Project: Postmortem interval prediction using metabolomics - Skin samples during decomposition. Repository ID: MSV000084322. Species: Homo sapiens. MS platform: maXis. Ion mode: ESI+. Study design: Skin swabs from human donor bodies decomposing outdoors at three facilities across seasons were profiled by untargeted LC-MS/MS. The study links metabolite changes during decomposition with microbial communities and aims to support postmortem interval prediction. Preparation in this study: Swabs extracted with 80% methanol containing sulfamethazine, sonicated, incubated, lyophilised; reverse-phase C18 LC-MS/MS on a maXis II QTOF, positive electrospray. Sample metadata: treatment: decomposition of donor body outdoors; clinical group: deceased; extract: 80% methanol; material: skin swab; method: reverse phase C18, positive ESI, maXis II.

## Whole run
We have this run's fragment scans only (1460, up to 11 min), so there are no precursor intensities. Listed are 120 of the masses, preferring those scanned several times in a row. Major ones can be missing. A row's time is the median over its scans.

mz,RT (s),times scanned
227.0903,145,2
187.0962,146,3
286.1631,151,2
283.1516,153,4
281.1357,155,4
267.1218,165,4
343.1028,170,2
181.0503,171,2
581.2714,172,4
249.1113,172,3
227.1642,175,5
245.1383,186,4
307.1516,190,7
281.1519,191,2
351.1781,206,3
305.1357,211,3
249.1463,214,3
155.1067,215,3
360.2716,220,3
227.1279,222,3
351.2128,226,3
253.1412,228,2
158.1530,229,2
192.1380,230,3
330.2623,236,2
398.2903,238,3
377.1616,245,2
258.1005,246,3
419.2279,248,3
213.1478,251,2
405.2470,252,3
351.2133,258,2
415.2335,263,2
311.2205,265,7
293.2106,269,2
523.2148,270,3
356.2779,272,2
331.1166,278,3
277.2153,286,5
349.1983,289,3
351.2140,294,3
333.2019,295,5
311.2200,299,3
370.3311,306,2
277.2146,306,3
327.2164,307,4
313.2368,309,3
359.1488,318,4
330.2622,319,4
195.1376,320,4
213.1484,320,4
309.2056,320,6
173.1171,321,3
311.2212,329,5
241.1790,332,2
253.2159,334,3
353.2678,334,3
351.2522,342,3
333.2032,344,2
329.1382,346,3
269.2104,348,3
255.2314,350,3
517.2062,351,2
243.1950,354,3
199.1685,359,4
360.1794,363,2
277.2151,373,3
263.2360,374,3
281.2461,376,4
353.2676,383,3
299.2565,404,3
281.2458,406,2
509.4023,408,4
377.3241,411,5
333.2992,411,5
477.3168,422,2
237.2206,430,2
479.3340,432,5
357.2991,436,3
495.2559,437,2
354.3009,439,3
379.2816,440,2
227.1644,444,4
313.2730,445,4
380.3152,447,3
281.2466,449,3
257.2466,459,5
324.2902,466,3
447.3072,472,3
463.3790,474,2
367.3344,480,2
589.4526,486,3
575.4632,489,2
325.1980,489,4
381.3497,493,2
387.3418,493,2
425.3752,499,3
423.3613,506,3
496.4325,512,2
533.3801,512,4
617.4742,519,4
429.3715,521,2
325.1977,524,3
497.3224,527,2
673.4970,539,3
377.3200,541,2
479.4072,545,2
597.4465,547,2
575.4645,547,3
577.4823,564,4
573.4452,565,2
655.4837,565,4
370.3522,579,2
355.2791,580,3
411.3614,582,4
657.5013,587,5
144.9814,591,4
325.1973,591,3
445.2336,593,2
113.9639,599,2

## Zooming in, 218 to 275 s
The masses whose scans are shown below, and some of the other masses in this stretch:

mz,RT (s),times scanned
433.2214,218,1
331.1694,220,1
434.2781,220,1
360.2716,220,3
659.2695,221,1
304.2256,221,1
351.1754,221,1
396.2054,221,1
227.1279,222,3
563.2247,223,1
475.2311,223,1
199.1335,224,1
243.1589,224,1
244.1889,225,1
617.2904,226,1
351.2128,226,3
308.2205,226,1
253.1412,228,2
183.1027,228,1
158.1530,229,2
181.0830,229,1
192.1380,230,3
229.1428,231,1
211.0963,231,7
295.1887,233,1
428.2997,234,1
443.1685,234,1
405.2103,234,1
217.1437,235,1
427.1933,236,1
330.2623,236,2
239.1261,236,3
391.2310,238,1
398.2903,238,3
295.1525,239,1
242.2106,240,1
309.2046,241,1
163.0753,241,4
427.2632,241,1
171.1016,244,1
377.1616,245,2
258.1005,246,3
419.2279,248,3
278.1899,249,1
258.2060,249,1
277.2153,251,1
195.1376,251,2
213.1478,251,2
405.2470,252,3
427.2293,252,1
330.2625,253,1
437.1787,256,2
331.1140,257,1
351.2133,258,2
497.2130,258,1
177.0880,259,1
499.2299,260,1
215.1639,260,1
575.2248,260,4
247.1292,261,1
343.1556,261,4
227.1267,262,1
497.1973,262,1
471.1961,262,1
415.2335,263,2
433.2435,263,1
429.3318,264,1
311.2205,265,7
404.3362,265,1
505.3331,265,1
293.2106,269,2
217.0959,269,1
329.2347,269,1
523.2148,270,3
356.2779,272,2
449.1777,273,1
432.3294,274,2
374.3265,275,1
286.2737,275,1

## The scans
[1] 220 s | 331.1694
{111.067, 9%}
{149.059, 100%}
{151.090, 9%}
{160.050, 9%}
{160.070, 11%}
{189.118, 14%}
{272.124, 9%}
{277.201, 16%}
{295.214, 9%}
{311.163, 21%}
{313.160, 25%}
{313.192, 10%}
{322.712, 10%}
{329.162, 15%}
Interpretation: Mass differences fit H2O to 313.160, HF to 311.163.

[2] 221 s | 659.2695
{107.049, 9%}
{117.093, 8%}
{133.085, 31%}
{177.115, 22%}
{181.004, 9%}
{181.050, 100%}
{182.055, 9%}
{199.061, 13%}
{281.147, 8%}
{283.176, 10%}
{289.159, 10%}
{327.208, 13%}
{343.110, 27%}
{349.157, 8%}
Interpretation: Ion C34H43O13+, likely [M+H]+ of C34H42O13; structure open. This scan alone may not settle the call.
Peak assignments:
349.157: C26H21O+
343.110: C26H15O+
327.208: C25H27+
289.159: C21H21O+
283.176: C12H27O7+
199.061: C9H11O5+
181.050: C9H9O4+
133.085: C6H13O3+
107.049: C7H7O+
Ranked candidates for C34H42O13 [M+H]+:
COc1cc(C(=O)OCC2OC(OC(CCc3ccc(O)cc3)CC(O)CCc3ccc(O)cc3)C(O)C(O)C2O)cc(OC)c1O (in silico) (0.14)
not listed (0.86)

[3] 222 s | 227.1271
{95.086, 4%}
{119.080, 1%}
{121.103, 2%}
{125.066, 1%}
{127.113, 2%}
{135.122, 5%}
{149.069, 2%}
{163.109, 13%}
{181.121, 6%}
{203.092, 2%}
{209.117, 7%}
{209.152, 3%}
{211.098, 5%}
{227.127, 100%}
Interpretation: Ion formula C12H19O4+; adduct and structure open.

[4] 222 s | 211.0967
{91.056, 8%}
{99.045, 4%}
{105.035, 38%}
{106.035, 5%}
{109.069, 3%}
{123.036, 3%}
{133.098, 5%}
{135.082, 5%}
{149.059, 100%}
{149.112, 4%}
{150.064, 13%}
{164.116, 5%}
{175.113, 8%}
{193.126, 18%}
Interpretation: Ion C11H15O4+, likely [M+H]+ of C11H14O4; structure open. This scan alone may not settle the call.
Peak assignments:
149.059: C9H9O2+
135.082: C9H11O+
105.035: C7H5O+
99.045: C5H7O2+
91.056: C7H7+
Ranked candidates for C11H14O4 [M+H]+:
2-(2-Hydroxyethoxy)ethyl benzoate, O=C(OCCOCCO)c1ccccc1 (0.22)
2-(methoxymethoxy)ethyl benzoate, COCOCCOC(=O)c1ccccc1 (0.04)
not listed (0.74)

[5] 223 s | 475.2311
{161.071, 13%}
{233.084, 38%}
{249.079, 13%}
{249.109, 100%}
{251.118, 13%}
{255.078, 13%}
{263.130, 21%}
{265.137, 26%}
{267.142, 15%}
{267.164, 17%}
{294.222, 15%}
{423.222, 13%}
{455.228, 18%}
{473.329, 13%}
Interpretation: Mass differences fit HF to 455.228.

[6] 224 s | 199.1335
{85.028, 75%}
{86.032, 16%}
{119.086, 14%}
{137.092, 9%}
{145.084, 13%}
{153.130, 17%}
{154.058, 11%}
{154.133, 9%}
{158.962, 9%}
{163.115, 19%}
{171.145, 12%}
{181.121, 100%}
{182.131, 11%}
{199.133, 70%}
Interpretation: Ion formula C11H19O3+; adduct and structure open. This scan alone may not settle the call.
Peak assignments:
199.133: C11H19O3+ precursor
181.121: C11H17O2+
145.084: C7H13O3+
119.086: C9H11+
85.028: C4H5O2+

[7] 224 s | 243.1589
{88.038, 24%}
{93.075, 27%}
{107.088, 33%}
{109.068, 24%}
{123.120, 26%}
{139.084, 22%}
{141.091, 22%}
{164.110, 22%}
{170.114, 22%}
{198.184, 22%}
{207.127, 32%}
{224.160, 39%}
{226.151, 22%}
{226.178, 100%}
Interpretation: Tentative composition C13H23O4+. This scan alone may not settle the call. Much of the strong signal is not assigned to this ion.

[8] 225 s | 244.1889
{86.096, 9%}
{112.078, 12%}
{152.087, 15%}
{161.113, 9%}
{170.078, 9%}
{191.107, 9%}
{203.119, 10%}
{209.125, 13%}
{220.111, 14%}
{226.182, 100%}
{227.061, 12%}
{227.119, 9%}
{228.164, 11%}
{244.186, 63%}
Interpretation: Tentative formulas, best first: C13H26NO3+ 0.58. Top candidate: [M+H]+ of C13H25NO3. Assuming C13H26NO3+: assigned product ions: 226.182 C13H24NO2+, 86.096 C5H12N+.

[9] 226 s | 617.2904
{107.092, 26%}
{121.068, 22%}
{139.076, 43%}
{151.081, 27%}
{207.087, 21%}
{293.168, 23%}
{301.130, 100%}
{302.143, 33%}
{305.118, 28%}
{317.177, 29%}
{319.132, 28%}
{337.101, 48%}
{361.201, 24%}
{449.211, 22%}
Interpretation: Tentative composition C33H45O11+. This scan alone may not settle the call.
Peak assignments:
361.201: C21H29O5+
319.132: C21H19O3+
317.177: C19H25O4+
305.118: C20H17O3+
301.130: C14H21O7+
207.087: C8H15O6+
139.076: C8H11O2+

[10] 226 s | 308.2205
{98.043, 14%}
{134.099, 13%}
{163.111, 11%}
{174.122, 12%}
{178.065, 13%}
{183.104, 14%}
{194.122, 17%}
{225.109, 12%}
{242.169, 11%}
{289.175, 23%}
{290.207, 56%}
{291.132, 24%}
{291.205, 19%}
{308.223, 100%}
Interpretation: Tentative composition C18H30NO3+. This scan alone may not settle the call.

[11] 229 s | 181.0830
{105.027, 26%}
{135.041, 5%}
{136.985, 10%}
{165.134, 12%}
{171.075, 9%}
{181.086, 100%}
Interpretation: Tentative composition C8H14NaO3+. This scan alone may not settle the call.

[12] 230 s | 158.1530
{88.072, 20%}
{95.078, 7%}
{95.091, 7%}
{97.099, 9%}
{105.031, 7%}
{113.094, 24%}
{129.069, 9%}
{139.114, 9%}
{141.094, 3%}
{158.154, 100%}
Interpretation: Tentative composition C9H20NO+.

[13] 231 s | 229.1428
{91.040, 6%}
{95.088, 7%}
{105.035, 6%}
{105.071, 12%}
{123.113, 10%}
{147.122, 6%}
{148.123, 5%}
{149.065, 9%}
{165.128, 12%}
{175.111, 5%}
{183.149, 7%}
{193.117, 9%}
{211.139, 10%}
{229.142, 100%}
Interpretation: Tentative composition C12H21O4+.

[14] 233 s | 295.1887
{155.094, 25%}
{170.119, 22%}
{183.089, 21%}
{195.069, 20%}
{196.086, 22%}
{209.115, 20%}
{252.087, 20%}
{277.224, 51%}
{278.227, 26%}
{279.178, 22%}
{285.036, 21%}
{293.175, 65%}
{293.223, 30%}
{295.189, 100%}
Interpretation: Tentative composition C17H27O4+. This scan alone may not settle the call. Much of the strong signal is not assigned to this ion.

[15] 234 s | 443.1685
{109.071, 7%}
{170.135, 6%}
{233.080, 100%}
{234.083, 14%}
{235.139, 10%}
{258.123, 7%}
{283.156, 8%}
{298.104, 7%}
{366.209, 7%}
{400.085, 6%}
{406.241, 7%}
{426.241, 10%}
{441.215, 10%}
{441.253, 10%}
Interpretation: Ion formula C22H28NaO8+; adduct and structure open. This scan alone may not settle the call.
Peak assignments:
283.156: C15H23O5+

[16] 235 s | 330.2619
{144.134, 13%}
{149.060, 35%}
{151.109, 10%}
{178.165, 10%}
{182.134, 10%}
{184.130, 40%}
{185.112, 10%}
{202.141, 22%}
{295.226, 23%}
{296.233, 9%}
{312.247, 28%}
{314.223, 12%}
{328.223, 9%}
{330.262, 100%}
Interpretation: Ion formula C18H36NO4+; adduct and structure open. This scan alone may not settle the call.

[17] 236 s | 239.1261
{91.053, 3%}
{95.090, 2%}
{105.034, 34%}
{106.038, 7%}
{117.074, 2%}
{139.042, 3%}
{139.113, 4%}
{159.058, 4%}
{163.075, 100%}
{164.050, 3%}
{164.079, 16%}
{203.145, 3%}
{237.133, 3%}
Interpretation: Ion C13H19O4+, likely [M+H]+ of C13H18O4; structure open. Likely class: Benzene and substituted derivatives. This scan alone may not settle the call.
Peak assignments:
163.075: C10H11O2+
105.034: C7H5O+
Ranked candidates for C13H18O4 [M+H]+:
1-(2-hydroxypropoxy)propan-2-yl benzoate, CC(O)COCC(C)OC(=O)c1ccccc1 (0.17)
1-(1-hydroxypropan-2-yloxy)propan-2-yl benzoate, CC(CO)OCC(C)OC(=O)c1ccccc1 (0.08)
2-(2-hydroxypropoxy)propyl benzoate, CC(O)COC(C)COC(=O)c1ccccc1 (0.08)
3-(3-hydroxypropoxy)propyl benzoate, O=C(OCCCOCCCO)c1ccccc1 (0.05)
2-(1-hydroxypropan-2-yloxy)propyl benzoate, CC(CO)OC(C)COC(=O)c1ccccc1 (0.04)
not listed (0.58)

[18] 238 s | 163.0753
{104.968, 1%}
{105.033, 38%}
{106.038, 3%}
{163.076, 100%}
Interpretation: Ion C10H11O2+, likely [M+H]+ of C10H10O2; structure open.
Peak assignments:
163.076: C10H11O2+ precursor
105.033: C7H5O+
Ranked candidates for C10H10O2 [M+H]+:
Benzoylacetone, CC(=O)CC(=O)c1ccccc1 (0.38)
Allyl benzoate, C=CCOC(=O)c1ccccc1 (0.12)
[6-(2-methoxyethenyl)cyclohexa-2,4-dien-1-ylidene]methanone, COC=CC1C=CC=CC1=C=O (0.09)
not listed (0.41)

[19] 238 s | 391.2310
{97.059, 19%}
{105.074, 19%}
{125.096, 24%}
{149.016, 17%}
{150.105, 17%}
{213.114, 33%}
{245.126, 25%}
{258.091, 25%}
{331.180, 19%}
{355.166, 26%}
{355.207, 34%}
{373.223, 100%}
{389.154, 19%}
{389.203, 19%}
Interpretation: Ion formula C19H35O8+; adduct and structure open. This scan alone may not settle the call. Much of the strong signal is not assigned to this ion.

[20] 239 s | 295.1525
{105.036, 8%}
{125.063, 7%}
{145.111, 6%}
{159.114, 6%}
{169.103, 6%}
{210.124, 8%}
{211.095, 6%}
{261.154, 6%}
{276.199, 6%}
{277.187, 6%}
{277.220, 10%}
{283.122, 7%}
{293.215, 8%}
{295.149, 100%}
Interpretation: Tentative composition C14H24NaO5+. Another ion of the same compound would help confirm this.

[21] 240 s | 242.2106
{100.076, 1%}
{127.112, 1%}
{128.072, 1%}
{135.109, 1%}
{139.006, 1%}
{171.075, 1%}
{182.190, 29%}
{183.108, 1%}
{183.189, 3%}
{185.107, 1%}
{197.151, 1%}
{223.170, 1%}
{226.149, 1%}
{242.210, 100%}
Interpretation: Ion C14H28NO2+, likely [M+H]+ of C14H27NO2; structure open.
Peak assignments:
242.210: C14H28NO2+ precursor
182.190: C12H24N+

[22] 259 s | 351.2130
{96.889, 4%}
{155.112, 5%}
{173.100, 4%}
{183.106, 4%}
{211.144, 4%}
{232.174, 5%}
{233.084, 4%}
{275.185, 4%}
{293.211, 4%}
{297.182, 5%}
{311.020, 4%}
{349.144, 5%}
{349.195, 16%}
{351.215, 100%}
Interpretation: Tentative composition C20H31O5+. This scan alone may not settle the call.

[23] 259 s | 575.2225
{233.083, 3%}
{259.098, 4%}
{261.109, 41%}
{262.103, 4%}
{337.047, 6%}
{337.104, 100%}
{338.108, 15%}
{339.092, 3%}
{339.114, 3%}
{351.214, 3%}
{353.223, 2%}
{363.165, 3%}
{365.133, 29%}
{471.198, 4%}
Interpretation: Tentative composition C31H36NaO9+.
Peak assignments:
365.133: C20H22NaO5+
261.109: C13H18NaO4+

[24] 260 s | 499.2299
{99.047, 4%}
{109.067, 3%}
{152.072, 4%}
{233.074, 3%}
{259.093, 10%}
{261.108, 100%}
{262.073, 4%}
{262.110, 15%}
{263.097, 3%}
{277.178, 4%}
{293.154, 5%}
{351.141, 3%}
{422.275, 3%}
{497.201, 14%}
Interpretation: Tentative composition C26H36NaO8+.
Peak assignments:
261.108: C13H18NaO4+
259.093: C13H16NaO4+

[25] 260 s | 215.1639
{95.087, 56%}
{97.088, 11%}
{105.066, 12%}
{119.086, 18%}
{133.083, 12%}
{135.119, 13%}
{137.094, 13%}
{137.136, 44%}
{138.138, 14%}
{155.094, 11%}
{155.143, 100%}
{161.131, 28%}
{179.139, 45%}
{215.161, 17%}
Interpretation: Ion C12H23O3+, likely [M+H]+ of C12H22O3; structure open.

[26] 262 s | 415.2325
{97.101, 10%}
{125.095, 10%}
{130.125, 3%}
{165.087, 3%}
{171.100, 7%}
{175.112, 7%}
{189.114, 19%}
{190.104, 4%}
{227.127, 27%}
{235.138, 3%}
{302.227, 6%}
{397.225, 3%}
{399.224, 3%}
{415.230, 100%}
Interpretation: Tentative composition C21H35O8+. May be an in-source fragment.
Peak assignments:
415.230: C21H35O8+ precursor
397.225: C21H33O7+
227.127: C12H19O4+
189.114: C9H17O4+
175.112: C12H15O+
125.095: C8H13O+
97.101: C7H13+

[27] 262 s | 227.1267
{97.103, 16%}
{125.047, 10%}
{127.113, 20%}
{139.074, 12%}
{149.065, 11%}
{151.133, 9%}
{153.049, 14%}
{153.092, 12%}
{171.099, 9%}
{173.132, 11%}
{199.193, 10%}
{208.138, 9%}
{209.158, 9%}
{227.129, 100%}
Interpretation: Tentative composition C12H19O4+. The call may need more than this one scan.

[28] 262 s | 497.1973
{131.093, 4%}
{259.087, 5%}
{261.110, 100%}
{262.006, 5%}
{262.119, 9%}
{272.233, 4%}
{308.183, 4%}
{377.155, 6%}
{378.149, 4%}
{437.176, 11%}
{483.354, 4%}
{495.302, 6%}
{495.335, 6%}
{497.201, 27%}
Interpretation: Mass differences fit C2H4O2 to 437.176. Tentative formulas, best first: C19H33N2O13+ 0.08.

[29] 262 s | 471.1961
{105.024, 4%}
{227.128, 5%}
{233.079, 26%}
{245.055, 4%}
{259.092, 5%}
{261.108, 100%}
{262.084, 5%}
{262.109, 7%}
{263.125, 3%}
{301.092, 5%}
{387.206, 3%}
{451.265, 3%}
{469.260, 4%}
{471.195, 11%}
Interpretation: Ion C24H32NaO8+, likely [M+Na]+ of C24H32O8; structure open. This scan alone may not settle the call.
Peak assignments:
471.195: C24H32NaO8+ precursor
261.108: C13H18NaO4+
259.092: C13H16NaO4+
227.128: C12H19O4+

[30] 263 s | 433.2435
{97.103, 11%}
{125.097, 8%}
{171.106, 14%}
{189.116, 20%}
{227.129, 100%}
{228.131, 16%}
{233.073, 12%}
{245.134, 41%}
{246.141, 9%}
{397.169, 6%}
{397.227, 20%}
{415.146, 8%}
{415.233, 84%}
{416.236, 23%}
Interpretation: Tentative composition C21H37O9+.
Peak assignments:
415.233: C21H35O8+
397.227: C21H33O7+
227.129: C12H19O4+
125.097: C8H13O+
97.103: C7H13+

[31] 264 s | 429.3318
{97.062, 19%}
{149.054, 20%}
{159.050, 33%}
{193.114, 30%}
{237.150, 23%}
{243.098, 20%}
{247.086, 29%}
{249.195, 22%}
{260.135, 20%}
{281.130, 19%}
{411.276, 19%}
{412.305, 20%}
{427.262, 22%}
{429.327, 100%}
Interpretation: Tentative composition C23H45N2O5+. This scan alone may not settle the call. Much of the strong signal is not assigned to this ion.

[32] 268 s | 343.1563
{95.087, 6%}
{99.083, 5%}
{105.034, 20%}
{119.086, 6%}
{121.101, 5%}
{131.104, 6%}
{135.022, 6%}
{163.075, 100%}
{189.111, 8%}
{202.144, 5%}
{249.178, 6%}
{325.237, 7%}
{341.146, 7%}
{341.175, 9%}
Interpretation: [M+H]+ of C20H22O5; a weak lead is Di(propylene glycol) dibenzoate, CC(COCC(C)OC(=O)c1ccccc1)OC(=O)c1ccccc1 or something close to it.
Peak assignments:
189.111: C9H17O4+
163.075: C10H11O2+
121.101: C9H13+
119.086: C9H11+
105.034: C7H5O+
95.087: C7H11+
Ranked candidates for C20H22O5 [M+H]+:
Di(propylene glycol) dibenzoate, CC(COCC(C)OC(=O)c1ccccc1)OC(=O)c1ccccc1 (0.43)
not listed (0.57)

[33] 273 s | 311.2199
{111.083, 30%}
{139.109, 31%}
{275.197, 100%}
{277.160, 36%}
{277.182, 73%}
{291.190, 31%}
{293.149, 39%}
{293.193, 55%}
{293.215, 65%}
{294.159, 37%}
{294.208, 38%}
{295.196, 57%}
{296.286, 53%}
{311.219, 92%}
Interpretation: Tentative composition C18H31O4+. This scan alone may not settle the call. Much of the strong signal is not assigned to this ion.

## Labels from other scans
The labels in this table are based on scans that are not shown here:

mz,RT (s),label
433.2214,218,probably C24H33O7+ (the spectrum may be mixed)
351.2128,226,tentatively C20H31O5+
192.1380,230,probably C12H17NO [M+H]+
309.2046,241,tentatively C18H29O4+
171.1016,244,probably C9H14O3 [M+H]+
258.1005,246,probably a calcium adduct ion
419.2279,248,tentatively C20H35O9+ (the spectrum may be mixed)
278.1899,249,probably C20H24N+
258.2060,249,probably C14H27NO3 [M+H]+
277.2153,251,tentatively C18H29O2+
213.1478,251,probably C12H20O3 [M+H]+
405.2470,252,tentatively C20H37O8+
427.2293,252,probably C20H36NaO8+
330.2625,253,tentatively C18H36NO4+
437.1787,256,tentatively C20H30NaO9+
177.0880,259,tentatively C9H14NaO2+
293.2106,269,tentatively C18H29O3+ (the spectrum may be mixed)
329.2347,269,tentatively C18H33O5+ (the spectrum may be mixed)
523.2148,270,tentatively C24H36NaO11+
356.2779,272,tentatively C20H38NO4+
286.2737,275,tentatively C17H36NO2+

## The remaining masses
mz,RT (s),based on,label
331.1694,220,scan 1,unassigned
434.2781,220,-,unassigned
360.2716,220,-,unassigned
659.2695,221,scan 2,probably C34H42O13 [M+H]+
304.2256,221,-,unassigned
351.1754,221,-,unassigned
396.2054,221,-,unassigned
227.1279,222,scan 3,probably C12H19O4+
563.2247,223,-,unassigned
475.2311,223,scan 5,unassigned
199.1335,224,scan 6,probably C11H19O3+
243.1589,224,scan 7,tentatively C13H23O4+ (the spectrum may be mixed)
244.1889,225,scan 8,unassigned
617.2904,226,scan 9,tentatively C33H45O11+
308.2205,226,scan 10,tentatively C18H30NO3+
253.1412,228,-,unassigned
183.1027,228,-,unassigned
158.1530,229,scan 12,tentatively C9H20NO+
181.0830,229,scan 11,tentatively C8H14NaO3+
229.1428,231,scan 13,tentatively C12H21O4+
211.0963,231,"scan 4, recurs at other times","probably C11H14O4 [M+H]+ (perhaps background, or a peak's tail)"
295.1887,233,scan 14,tentatively C17H27O4+ (the spectrum may be mixed)
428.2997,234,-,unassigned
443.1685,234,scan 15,probably C22H28NaO8+
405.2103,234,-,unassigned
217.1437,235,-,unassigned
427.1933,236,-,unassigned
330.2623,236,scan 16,probably C18H36NO4+
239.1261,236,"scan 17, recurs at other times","probably C13H18O4 [M+H]+ (perhaps background, or a peak's tail)"
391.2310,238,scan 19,probably C19H35O8+ (the spectrum may be mixed)
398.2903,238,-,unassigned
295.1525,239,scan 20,tentatively C14H24NaO5+
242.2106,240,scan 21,probably C14H27NO2 [M+H]+
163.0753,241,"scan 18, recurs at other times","probably C10H10O2 [M+H]+ (perhaps background, or a peak's tail)"
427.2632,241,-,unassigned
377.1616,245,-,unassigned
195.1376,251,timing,probably [M+H-H2O]+ of the molecule that gives 213.1478 (C12H20O3)
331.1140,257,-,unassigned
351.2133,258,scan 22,tentatively C20H31O5+
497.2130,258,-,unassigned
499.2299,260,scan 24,tentatively C26H36NaO8+
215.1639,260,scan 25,probably C12H22O3 [M+H]+
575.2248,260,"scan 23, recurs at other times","tentatively C31H36NaO9+ (perhaps background, or a peak's tail)"
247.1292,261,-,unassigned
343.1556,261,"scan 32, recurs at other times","tentatively Di(propylene glycol) dibenzoate or an isomer, C20H22O5 [M+H]+, usually a lab contaminant (perhaps background, or a peak's tail)"
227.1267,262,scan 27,tentatively C12H19O4+
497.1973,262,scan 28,unassigned
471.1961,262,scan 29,probably C24H32O8 [M+Na]+
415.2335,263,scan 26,tentatively C21H35O8+
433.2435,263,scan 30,tentatively C21H37O9+
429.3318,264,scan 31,tentatively C23H45N2O5+ (the spectrum may be mixed)
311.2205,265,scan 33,tentatively C18H31O4+ (the spectrum may be mixed)
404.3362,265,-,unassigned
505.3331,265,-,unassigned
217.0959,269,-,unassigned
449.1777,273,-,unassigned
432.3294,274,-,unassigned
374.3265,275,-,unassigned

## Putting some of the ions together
- At 251 s, 2 masses probably come from one molecule, C12H20O3: 213.1478 [M+H]+ and 195.1376 [M+H-H2O]+.